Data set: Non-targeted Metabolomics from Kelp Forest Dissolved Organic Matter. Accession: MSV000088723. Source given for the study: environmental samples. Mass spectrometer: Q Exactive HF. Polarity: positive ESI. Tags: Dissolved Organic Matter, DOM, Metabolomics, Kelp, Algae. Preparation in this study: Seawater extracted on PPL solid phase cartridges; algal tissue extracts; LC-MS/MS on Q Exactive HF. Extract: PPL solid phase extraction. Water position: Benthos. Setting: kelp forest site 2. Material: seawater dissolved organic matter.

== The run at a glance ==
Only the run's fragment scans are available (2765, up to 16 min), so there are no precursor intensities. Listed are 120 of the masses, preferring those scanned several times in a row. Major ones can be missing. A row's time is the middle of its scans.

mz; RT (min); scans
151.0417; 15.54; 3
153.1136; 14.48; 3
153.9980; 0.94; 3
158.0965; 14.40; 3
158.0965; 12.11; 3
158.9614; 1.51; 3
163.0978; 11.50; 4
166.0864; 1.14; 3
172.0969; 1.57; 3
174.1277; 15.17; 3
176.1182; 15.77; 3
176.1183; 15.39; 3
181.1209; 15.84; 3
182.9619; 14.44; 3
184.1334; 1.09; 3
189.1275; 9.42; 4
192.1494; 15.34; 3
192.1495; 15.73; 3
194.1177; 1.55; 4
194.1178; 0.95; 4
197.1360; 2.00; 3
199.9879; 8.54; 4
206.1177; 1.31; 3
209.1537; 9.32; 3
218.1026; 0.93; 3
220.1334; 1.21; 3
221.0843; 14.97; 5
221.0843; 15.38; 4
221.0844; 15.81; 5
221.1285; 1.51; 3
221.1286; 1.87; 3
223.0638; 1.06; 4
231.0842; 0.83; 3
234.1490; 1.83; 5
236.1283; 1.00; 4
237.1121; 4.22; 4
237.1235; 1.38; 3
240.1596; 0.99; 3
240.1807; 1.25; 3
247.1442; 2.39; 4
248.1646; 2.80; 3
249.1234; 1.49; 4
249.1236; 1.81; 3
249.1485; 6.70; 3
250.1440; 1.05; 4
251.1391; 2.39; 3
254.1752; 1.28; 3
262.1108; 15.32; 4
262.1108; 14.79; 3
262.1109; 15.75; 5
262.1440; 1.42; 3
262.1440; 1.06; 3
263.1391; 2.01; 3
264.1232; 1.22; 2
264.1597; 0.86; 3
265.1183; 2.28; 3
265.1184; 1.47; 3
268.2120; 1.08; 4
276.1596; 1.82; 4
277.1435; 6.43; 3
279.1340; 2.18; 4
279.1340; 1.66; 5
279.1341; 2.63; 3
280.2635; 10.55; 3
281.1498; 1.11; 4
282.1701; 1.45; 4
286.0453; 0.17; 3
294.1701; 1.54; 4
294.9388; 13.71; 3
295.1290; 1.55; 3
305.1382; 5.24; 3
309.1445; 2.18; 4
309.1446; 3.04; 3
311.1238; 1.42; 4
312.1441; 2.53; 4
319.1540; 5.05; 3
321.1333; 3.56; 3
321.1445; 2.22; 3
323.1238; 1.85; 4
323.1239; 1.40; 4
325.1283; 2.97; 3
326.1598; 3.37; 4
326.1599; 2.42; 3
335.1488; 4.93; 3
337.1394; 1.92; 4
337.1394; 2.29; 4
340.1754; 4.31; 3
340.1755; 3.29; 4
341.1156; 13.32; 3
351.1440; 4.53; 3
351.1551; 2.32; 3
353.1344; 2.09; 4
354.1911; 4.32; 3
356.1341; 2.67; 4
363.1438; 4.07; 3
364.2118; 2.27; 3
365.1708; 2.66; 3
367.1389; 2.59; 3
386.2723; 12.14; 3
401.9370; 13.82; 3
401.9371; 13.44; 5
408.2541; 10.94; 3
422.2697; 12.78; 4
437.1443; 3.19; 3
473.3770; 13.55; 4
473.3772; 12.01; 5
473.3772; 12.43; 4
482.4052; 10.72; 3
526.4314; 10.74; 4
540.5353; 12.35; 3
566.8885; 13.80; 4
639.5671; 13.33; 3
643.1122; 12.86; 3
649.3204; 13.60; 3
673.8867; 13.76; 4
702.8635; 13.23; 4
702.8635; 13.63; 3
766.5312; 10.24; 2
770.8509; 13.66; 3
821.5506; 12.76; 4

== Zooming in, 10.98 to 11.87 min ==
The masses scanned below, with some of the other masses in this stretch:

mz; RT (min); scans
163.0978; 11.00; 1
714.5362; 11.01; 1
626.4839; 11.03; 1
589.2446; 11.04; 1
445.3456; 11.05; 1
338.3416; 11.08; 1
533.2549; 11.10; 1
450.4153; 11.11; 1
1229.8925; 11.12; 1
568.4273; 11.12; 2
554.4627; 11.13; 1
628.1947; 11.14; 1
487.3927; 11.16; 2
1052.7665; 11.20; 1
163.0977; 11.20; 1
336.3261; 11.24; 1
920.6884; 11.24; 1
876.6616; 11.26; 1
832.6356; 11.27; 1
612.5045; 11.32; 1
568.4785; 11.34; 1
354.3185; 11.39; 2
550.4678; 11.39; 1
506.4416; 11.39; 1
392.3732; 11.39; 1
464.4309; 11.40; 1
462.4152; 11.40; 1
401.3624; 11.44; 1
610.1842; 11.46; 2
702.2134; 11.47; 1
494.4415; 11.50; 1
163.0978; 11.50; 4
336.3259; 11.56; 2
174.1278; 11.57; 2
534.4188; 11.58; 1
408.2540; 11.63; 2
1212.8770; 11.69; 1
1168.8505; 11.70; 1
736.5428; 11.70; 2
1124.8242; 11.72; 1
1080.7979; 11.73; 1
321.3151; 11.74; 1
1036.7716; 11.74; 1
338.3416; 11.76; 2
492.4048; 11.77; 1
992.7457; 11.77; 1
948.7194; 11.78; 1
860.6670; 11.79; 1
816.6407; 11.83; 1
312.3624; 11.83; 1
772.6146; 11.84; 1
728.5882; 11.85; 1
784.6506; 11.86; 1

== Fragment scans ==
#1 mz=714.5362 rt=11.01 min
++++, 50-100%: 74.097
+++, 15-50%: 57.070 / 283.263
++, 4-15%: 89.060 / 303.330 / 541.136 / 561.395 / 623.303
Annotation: Ion formula C36H76NO12+; adduct and structure open. This scan alone may not settle the call. Estimated probability 0.96.
Assigned peaks: 57.070: C4H9+; 89.060: C4H9O2+

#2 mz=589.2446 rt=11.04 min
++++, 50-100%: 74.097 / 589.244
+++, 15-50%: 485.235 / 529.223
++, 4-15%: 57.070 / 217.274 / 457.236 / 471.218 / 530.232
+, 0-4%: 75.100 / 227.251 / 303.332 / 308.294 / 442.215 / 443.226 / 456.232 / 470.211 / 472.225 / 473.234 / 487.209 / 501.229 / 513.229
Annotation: Low-mass fragments fit 74.097 C4H12N+, 57.070 C4H9+.

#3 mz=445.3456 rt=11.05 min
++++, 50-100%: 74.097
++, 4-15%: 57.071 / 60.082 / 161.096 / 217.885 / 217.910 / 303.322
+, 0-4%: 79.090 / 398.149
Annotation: Low-mass fragments fit 74.097 C4H12N+. Ranked ion formulas (unconfirmed): C24H49N2O3S+ 0.10.

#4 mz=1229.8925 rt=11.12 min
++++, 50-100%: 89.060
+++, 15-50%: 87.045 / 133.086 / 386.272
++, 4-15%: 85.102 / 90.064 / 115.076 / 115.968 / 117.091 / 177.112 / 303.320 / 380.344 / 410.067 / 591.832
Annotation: Low-mass fragments fit 133.086 C6H13O3+, 117.091 C6H13O2+, 89.060 C4H9O2+, 87.045 C4H7O2+, 85.102 C6H13+. Commonly read as 133.086 (polyethylene glycol unit), 89.060 (polyethylene glycol unit), though other structures fit.

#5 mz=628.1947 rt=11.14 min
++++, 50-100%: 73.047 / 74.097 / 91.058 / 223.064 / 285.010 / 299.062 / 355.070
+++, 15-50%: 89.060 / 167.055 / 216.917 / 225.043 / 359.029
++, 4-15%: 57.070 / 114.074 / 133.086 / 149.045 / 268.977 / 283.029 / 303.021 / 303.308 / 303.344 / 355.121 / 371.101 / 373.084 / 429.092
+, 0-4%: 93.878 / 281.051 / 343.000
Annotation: Reads as siloxane background ion. Estimated probability 0.95.

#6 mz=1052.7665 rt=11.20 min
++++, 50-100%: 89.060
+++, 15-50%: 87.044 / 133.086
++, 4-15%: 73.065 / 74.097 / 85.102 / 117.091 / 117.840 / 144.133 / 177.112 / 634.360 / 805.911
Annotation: Tentatively CCCCCCCCCCCCCCCCOCCOCCOCCOCCOCCOCCOCCOCCOCCOCCOCCOCCOCCOCCOCCOCCOCCOCCO or a related isomer (C52H106O19, [M+NH4]+). Estimated probability 0.65. Class: Organooxygen compounds.
Assigned peaks: 73.065: C4H9O+; 85.102: C6H13+; 87.044: C4H7O2+; 89.060: C4H9O2+; 117.091: C6H13O2+; 133.086: C6H13O3+; 177.112: C8H17O4+

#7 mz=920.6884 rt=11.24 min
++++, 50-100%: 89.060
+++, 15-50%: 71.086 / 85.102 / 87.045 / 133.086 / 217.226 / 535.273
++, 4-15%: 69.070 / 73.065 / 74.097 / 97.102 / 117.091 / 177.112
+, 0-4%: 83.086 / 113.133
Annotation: [M+NH4]+ of C46H94O16; probably CCCCCCCCCCCCCCCCOCCOCCOCCOCCOCCOCCOCCOCCOCCOCCOCCOCCOCCOCCOCCO or a near isomer. Estimated probability 0.72.
Assigned peaks: 69.070: C5H9+; 71.086: C5H11+; 73.065: C4H9O+; 85.102: C6H13+; 87.045: C4H7O2+; 89.060: C4H9O2+; 97.102: C7H13+; 117.091: C6H13O2+; 133.086: C6H13O3+; 177.112: C8H17O4+

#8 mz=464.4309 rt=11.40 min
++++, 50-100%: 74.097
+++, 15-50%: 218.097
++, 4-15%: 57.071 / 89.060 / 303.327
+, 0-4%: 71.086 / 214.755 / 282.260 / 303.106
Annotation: Low-mass fragments fit 89.060 C4H9O2+, 74.097 C4H12N+.

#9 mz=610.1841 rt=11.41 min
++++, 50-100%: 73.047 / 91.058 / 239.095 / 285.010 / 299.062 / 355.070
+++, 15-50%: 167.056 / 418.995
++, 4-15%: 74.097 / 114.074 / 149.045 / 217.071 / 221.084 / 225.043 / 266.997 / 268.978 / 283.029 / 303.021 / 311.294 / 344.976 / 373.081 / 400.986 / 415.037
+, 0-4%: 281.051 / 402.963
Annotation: Reads as siloxane background ion. Estimated probability 0.95.

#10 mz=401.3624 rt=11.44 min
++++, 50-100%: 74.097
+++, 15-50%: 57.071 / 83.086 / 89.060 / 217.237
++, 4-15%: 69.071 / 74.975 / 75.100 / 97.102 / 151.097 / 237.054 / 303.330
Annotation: Ion formula C24H49O4+; adduct and structure open. Some main peaks are unassigned, so the spectrum may be mixed.

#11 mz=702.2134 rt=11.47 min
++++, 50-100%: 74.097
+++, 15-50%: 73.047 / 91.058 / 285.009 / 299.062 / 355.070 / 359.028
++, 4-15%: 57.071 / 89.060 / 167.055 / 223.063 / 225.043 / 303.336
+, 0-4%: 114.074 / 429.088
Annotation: Reads as siloxane background ion. Estimated probability 0.95.

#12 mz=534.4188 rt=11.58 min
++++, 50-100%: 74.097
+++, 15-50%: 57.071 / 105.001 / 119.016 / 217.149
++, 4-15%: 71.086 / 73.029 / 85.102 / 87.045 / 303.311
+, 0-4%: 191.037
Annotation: Low-mass fragments fit 85.102 C6H13+, 74.097 C4H12N+, 73.029 C3H5O2+, 71.086 C5H11+. Ranked ion formulas (unconfirmed): C29H60NO5S+ 0.47.

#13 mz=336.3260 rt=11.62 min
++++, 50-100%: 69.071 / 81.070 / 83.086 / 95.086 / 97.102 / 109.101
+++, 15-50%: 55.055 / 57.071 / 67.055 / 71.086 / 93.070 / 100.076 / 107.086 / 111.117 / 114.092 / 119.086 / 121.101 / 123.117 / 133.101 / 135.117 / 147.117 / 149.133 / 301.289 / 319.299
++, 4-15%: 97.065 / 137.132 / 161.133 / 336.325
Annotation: Tentatively the lipid FA 22:2 amide (C22H41NO, [M+H]+). Estimated probability 0.61.
Assigned peaks: 55.055: C4H7+; 57.071: C4H9+; 67.055: C5H7+; 69.071: C5H9+; 71.086: C5H11+; 81.070: C6H9+; 83.086: C6H11+; 93.070: C7H9+; 95.086: C7H11+; 97.065: C6H9O+; 97.102: C7H13+; 100.076: C5H10NO+; 107.086: C8H11+; 109.101: C8H13+; 111.117: C8H15+; 114.092: C6H12NO+; 119.086: C9H11+; 121.101: C9H13+; 123.117: C9H15+; 133.101: C10H13+; 135.117: C10H15+; 137.132: C10H17+; 147.117: C11H15+; 149.133: C11H17+; 161.133: C12H17+; 319.299: C22H39O+; 336.325: precursor

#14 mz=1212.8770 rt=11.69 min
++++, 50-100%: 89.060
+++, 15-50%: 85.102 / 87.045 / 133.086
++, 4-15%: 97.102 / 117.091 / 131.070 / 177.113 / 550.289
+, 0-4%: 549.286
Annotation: Tentatively CCCCCCCCCCCCCCCCCCOCCOCCOCCOCCOCCOCCOCCOCCOCCOCCOCCOCCOCCOCCOCCOCCOCCOCCOCCOCCOCCO or a related isomer (C60H122O22, [M+NH4]+). Estimated probability 0.51.
Possible structures for C60H122O22 [M+NH4]+ (probability): CCCCCCCCCCCCCCCCCCOCCOCCOCCOCCOCCOCCOCCOCCOCCOCCOCCOCCOCCOCCOCCOCCOCCOCCOCCOCCOCCO (0.42); not listed (0.58)
Assigned peaks: 85.102: C6H13+; 87.045: C4H7O2+; 89.060: C4H9O2+; 97.102: C7H13+; 117.091: C6H13O2+; 131.070: C6H11O3+; 133.086: C6H13O3+; 177.113: C8H17O4+

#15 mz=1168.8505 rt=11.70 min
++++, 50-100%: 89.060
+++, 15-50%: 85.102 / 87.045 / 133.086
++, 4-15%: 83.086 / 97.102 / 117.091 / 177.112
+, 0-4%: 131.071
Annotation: Tentatively CCCCCCCCCCCCCCCCCCOCCOCCOCCOCCOCCOCCOCCOCCOCCOCCOCCOCCOCCOCCOCCOCCOCCOCCOCCOCCO or a related isomer (C58H118O21, [M+NH4]+). Estimated probability 0.53.
Assigned peaks: 83.086: C6H11+; 85.102: C6H13+; 87.045: C4H7O2+; 89.060: C4H9O2+; 97.102: C7H13+; 117.091: C6H13O2+; 133.086: C6H13O3+; 177.112: C8H17O4+

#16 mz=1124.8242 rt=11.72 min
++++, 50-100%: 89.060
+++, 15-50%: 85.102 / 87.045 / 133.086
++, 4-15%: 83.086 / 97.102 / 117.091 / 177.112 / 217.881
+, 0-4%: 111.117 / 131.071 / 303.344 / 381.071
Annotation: Tentatively CCCCCCCCCCCCCCCCCCOCCOCCOCCOCCOCCOCCOCCOCCOCCOCCOCCOCCOCCOCCOCCOCCOCCOCCOCCO or a related isomer (C56H114O20, [M+NH4]+). Estimated probability 0.50.
Possible structures for C56H114O20 [M+NH4]+ (probability): CCCCCCCCCCCCCCCCCCOCCOCCOCCOCCOCCOCCOCCOCCOCCOCCOCCOCCOCCOCCOCCOCCOCCOCCOCCO (0.41); not listed (0.59)
Assigned peaks: 83.086: C6H11+; 85.102: C6H13+; 87.045: C4H7O2+; 89.060: C4H9O2+; 97.102: C7H13+; 117.091: C6H13O2+; 133.086: C6H13O3+; 177.112: C8H17O4+

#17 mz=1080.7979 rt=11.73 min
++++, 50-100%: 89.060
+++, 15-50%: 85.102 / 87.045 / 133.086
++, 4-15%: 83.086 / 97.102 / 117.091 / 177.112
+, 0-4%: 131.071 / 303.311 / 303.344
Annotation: Ion C54H114NO19+, likely [M+NH4]+ of C54H110O19; structure open. Estimated probability 0.88. Class: Organooxygen compounds.
Possible structures for C54H110O19 [M+NH4]+ (probability): CCCCCCCCCCCCCCCCCCOCCOCCOCCOCCOCCOCCOCCOCCOCCOCCOCCOCCOCCOCCOCCOCCOCCOCCO (0.48); not listed (0.52)
Assigned peaks: 83.086: C6H11+; 85.102: C6H13+; 87.045: C4H7O2+; 89.060: C4H9O2+; 97.102: C7H13+; 117.091: C6H13O2+; 133.086: C6H13O3+; 177.112: C8H17O4+

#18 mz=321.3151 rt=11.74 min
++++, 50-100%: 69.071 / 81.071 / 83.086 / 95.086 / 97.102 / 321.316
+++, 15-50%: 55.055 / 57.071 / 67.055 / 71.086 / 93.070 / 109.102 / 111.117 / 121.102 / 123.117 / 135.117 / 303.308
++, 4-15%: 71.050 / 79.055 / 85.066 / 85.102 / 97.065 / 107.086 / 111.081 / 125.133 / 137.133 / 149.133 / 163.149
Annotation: Ion C22H41O+, likely [M+H-H2O]+ of C22H42O2; structure open. Estimated probability 0.86. Class: Fatty Acyls.
Assigned peaks: 55.055: C4H7+; 57.071: C4H9+; 67.055: C5H7+; 69.071: C5H9+; 71.050: C4H7O+; 71.086: C5H11+; 79.055: C6H7+; 81.071: C6H9+; 83.086: C6H11+; 85.066: C5H9O+; 85.102: C6H13+; 93.070: C7H9+; 95.086: C7H11+; 97.065: C6H9O+; 97.102: C7H13+; 107.086: C8H11+; 109.102: C8H13+; 111.081: C7H11O+; 111.117: C8H15+; 121.102: C9H13+; 123.117: C9H15+; 125.133: C9H17+; 135.117: C10H15+; 137.133: C10H17+; 149.133: C11H17+; 163.149: C12H19+; 321.316: precursor

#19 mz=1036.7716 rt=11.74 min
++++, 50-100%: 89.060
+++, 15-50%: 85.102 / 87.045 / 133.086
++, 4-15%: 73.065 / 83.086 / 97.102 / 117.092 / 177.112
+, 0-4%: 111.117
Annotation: Ion C52H110NO18+, likely [M+NH4]+ of C52H106O18; structure open. Estimated probability 0.83.
Possible structures for C52H106O18 [M+NH4]+ (probability): CCCCCCCCCCCCCCCCCCOCCOCCOCCOCCOCCOCCOCCOCCOCCOCCOCCOCCOCCOCCOCCOCCOCCO (0.48); not listed (0.52)
Assigned peaks: 73.065: C4H9O+; 83.086: C6H11+; 85.102: C6H13+; 87.045: C4H7O2+; 89.060: C4H9O2+; 97.102: C7H13+; 117.092: C6H13O2+; 133.086: C6H13O3+; 177.112: C8H17O4+

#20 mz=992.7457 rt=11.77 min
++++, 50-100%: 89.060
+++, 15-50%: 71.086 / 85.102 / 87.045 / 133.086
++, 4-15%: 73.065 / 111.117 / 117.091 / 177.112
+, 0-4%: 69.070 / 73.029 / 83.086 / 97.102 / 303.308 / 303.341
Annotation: Ion C50H106NO17+, likely [M+NH4]+ of C50H102O17; structure open. Estimated probability 0.89.
Possible structures for C50H102O17 [M+NH4]+ (probability): CCCCCCCCCCCCCCCCCCOCCOCCOCCOCCOCCOCCOCCOCCOCCOCCOCCOCCOCCOCCOCCOCCO (0.52); CC(C)CCCCCCCCCCCCCCCOCCOCCOCCOCCOCCOCCOCCOCCOCCOCCOCCOCCOCCOCCOCCOCCO (0.04); not listed (0.44)
Assigned peaks: 71.086: C5H11+; 73.065: C4H9O+; 85.102: C6H13+; 87.045: C4H7O2+; 89.060: C4H9O2+; 111.117: C8H15+; 117.091: C6H13O2+; 133.086: C6H13O3+; 177.112: C8H17O4+

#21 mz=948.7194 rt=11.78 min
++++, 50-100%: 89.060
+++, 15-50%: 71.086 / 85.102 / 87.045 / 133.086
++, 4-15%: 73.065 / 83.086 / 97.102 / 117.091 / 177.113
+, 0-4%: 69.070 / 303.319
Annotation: Ion C48H102NO16+, likely [M+NH4]+ of C48H98O16; structure open. Estimated probability 0.86.
Possible structures for C48H98O16 [M+NH4]+ (probability): CCCCCCCCCCCCCCCCCCOCCOCCOCCOCCOCCOCCOCCOCCOCCOCCOCCOCCOCCOCCOCCO (0.48); not listed (0.52)
Assigned peaks: 71.086: C5H11+; 73.065: C4H9O+; 83.086: C6H11+; 85.102: C6H13+; 87.045: C4H7O2+; 89.060: C4H9O2+; 97.102: C7H13+; 117.091: C6H13O2+; 133.086: C6H13O3+; 177.113: C8H17O4+

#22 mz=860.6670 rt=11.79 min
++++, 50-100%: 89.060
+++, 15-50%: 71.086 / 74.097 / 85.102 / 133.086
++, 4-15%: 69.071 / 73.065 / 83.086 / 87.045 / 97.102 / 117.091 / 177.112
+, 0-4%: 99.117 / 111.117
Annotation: Tentatively CCCCCCCCCCCCCCCCCCOCCOCCOCCOCCOCCOCCOCCOCCOCCOCCOCCOCCOCCO or a related isomer (C44H90O14, [M+NH4]+). Estimated probability 0.52.
Assigned peaks: 69.071: C5H9+; 71.086: C5H11+; 73.065: C4H9O+; 83.086: C6H11+; 85.102: C6H13+; 87.045: C4H7O2+; 89.060: C4H9O2+; 97.102: C7H13+; 117.091: C6H13O2+; 133.086: C6H13O3+; 177.112: C8H17O4+

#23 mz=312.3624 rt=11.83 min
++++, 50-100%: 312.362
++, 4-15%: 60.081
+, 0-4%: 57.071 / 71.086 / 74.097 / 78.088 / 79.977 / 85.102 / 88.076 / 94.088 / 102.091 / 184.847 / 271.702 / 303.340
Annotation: [M]+ of C21H46N; probably trimethyl(octadecyl)azanium, CCCCCCCCCCCCCCCCCC[N+](C)(C)C or a near isomer. Estimated probability 0.74. Class: Organonitrogen compounds.
Assigned peaks: 57.071: C4H9+; 60.081: C3H10N+; 71.086: C5H11+; 74.097: C4H12N+; 85.102: C6H13+; 312.362: precursor

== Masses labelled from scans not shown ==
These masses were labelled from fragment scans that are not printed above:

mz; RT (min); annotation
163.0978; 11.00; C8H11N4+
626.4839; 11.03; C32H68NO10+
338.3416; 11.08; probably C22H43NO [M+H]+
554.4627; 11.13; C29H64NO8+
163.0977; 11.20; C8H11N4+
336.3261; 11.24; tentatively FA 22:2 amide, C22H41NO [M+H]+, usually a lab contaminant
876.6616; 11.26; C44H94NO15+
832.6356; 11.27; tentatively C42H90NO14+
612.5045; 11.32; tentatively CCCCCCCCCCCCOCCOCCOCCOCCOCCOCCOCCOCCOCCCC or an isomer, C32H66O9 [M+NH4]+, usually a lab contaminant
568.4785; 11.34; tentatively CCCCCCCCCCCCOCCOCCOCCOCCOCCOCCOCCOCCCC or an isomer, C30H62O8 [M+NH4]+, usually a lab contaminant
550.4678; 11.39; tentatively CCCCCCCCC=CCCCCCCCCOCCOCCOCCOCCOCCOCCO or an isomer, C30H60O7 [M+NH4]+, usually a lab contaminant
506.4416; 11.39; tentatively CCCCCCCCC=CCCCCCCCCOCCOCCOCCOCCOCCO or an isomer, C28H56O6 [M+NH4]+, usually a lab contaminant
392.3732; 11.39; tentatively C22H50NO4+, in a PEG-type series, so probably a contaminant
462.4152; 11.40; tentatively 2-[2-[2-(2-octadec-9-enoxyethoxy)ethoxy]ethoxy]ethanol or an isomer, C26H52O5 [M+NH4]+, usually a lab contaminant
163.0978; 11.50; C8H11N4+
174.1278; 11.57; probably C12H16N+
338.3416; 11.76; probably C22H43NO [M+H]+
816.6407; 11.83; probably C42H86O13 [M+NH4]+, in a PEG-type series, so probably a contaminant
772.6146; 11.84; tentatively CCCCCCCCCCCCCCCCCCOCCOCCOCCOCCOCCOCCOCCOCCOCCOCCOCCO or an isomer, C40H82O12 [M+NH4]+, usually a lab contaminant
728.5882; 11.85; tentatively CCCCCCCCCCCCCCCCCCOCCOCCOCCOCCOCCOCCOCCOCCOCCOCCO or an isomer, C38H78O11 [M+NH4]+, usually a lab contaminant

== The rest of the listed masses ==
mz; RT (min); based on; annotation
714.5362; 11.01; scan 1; probably C36H76NO12+
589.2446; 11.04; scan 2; not assigned
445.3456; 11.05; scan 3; not assigned
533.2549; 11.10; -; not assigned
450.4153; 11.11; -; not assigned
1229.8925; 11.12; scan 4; not assigned
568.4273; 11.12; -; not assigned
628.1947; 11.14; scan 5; probably a siloxane background ion
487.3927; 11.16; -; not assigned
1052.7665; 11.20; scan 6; tentatively CCCCCCCCCCCCCCCCOCCOCCOCCOCCOCCOCCOCCOCCOCCOCCOCCOCCOCCOCCOCCOCCOCCOCCO or an isomer, C52H106O19 [M+NH4]+, usually a lab contaminant
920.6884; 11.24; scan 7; likely CCCCCCCCCCCCCCCCOCCOCCOCCOCCOCCOCCOCCOCCOCCOCCOCCOCCOCCOCCOCCO or an isomer, C46H94O16 [M+NH4]+, usually a lab contaminant
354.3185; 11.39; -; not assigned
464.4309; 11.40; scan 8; not assigned
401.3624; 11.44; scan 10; probably C24H49O4+ (the spectrum may be mixed)
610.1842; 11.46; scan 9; probably a siloxane background ion
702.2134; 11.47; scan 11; probably a siloxane background ion
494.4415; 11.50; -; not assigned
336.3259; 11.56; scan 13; tentatively FA 22:2 amide, C22H41NO [M+H]+, usually a lab contaminant
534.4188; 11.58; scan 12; not assigned
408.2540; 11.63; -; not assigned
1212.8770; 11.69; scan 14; tentatively CCCCCCCCCCCCCCCCCCOCCOCCOCCOCCOCCOCCOCCOCCOCCOCCOCCOCCOCCOCCOCCOCCOCCOCCOCCOCCOCCO or an isomer, C60H122O22 [M+NH4]+, usually a lab contaminant
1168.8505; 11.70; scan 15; tentatively CCCCCCCCCCCCCCCCCCOCCOCCOCCOCCOCCOCCOCCOCCOCCOCCOCCOCCOCCOCCOCCOCCOCCOCCOCCOCCO or an isomer, C58H118O21 [M+NH4]+, usually a lab contaminant
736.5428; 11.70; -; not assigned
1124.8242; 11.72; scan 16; tentatively CCCCCCCCCCCCCCCCCCOCCOCCOCCOCCOCCOCCOCCOCCOCCOCCOCCOCCOCCOCCOCCOCCOCCOCCOCCO or an isomer, C56H114O20 [M+NH4]+, usually a lab contaminant
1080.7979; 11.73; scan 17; probably C54H110O19 [M+NH4]+, in a PEG-type series, so probably a contaminant
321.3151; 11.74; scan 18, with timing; probably [M+H-NH3]+ of the molecule that gives 338.3416 (C22H43NO)
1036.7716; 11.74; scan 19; probably C52H106O18 [M+NH4]+, in a PEG-type series, so probably a contaminant
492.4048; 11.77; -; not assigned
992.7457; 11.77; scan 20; probably C50H102O17 [M+NH4]+, in a PEG-type series, so probably a contaminant
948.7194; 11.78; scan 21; probably C48H98O16 [M+NH4]+, in a PEG-type series, so probably a contaminant
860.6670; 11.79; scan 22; tentatively CCCCCCCCCCCCCCCCCCOCCOCCOCCOCCOCCOCCOCCOCCOCCOCCOCCOCCOCCO or an isomer, C44H90O14 [M+NH4]+, usually a lab contaminant
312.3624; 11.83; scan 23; likely trimethyl(octadecyl)azanium or an isomer, C21H46N [M]+, usually a lab contaminant
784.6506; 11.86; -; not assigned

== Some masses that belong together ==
- At 11.76 min, 2 masses probably come from one molecule, C22H43NO: 338.3416 [M+H]+ and 321.3151 [M+H-NH3]+.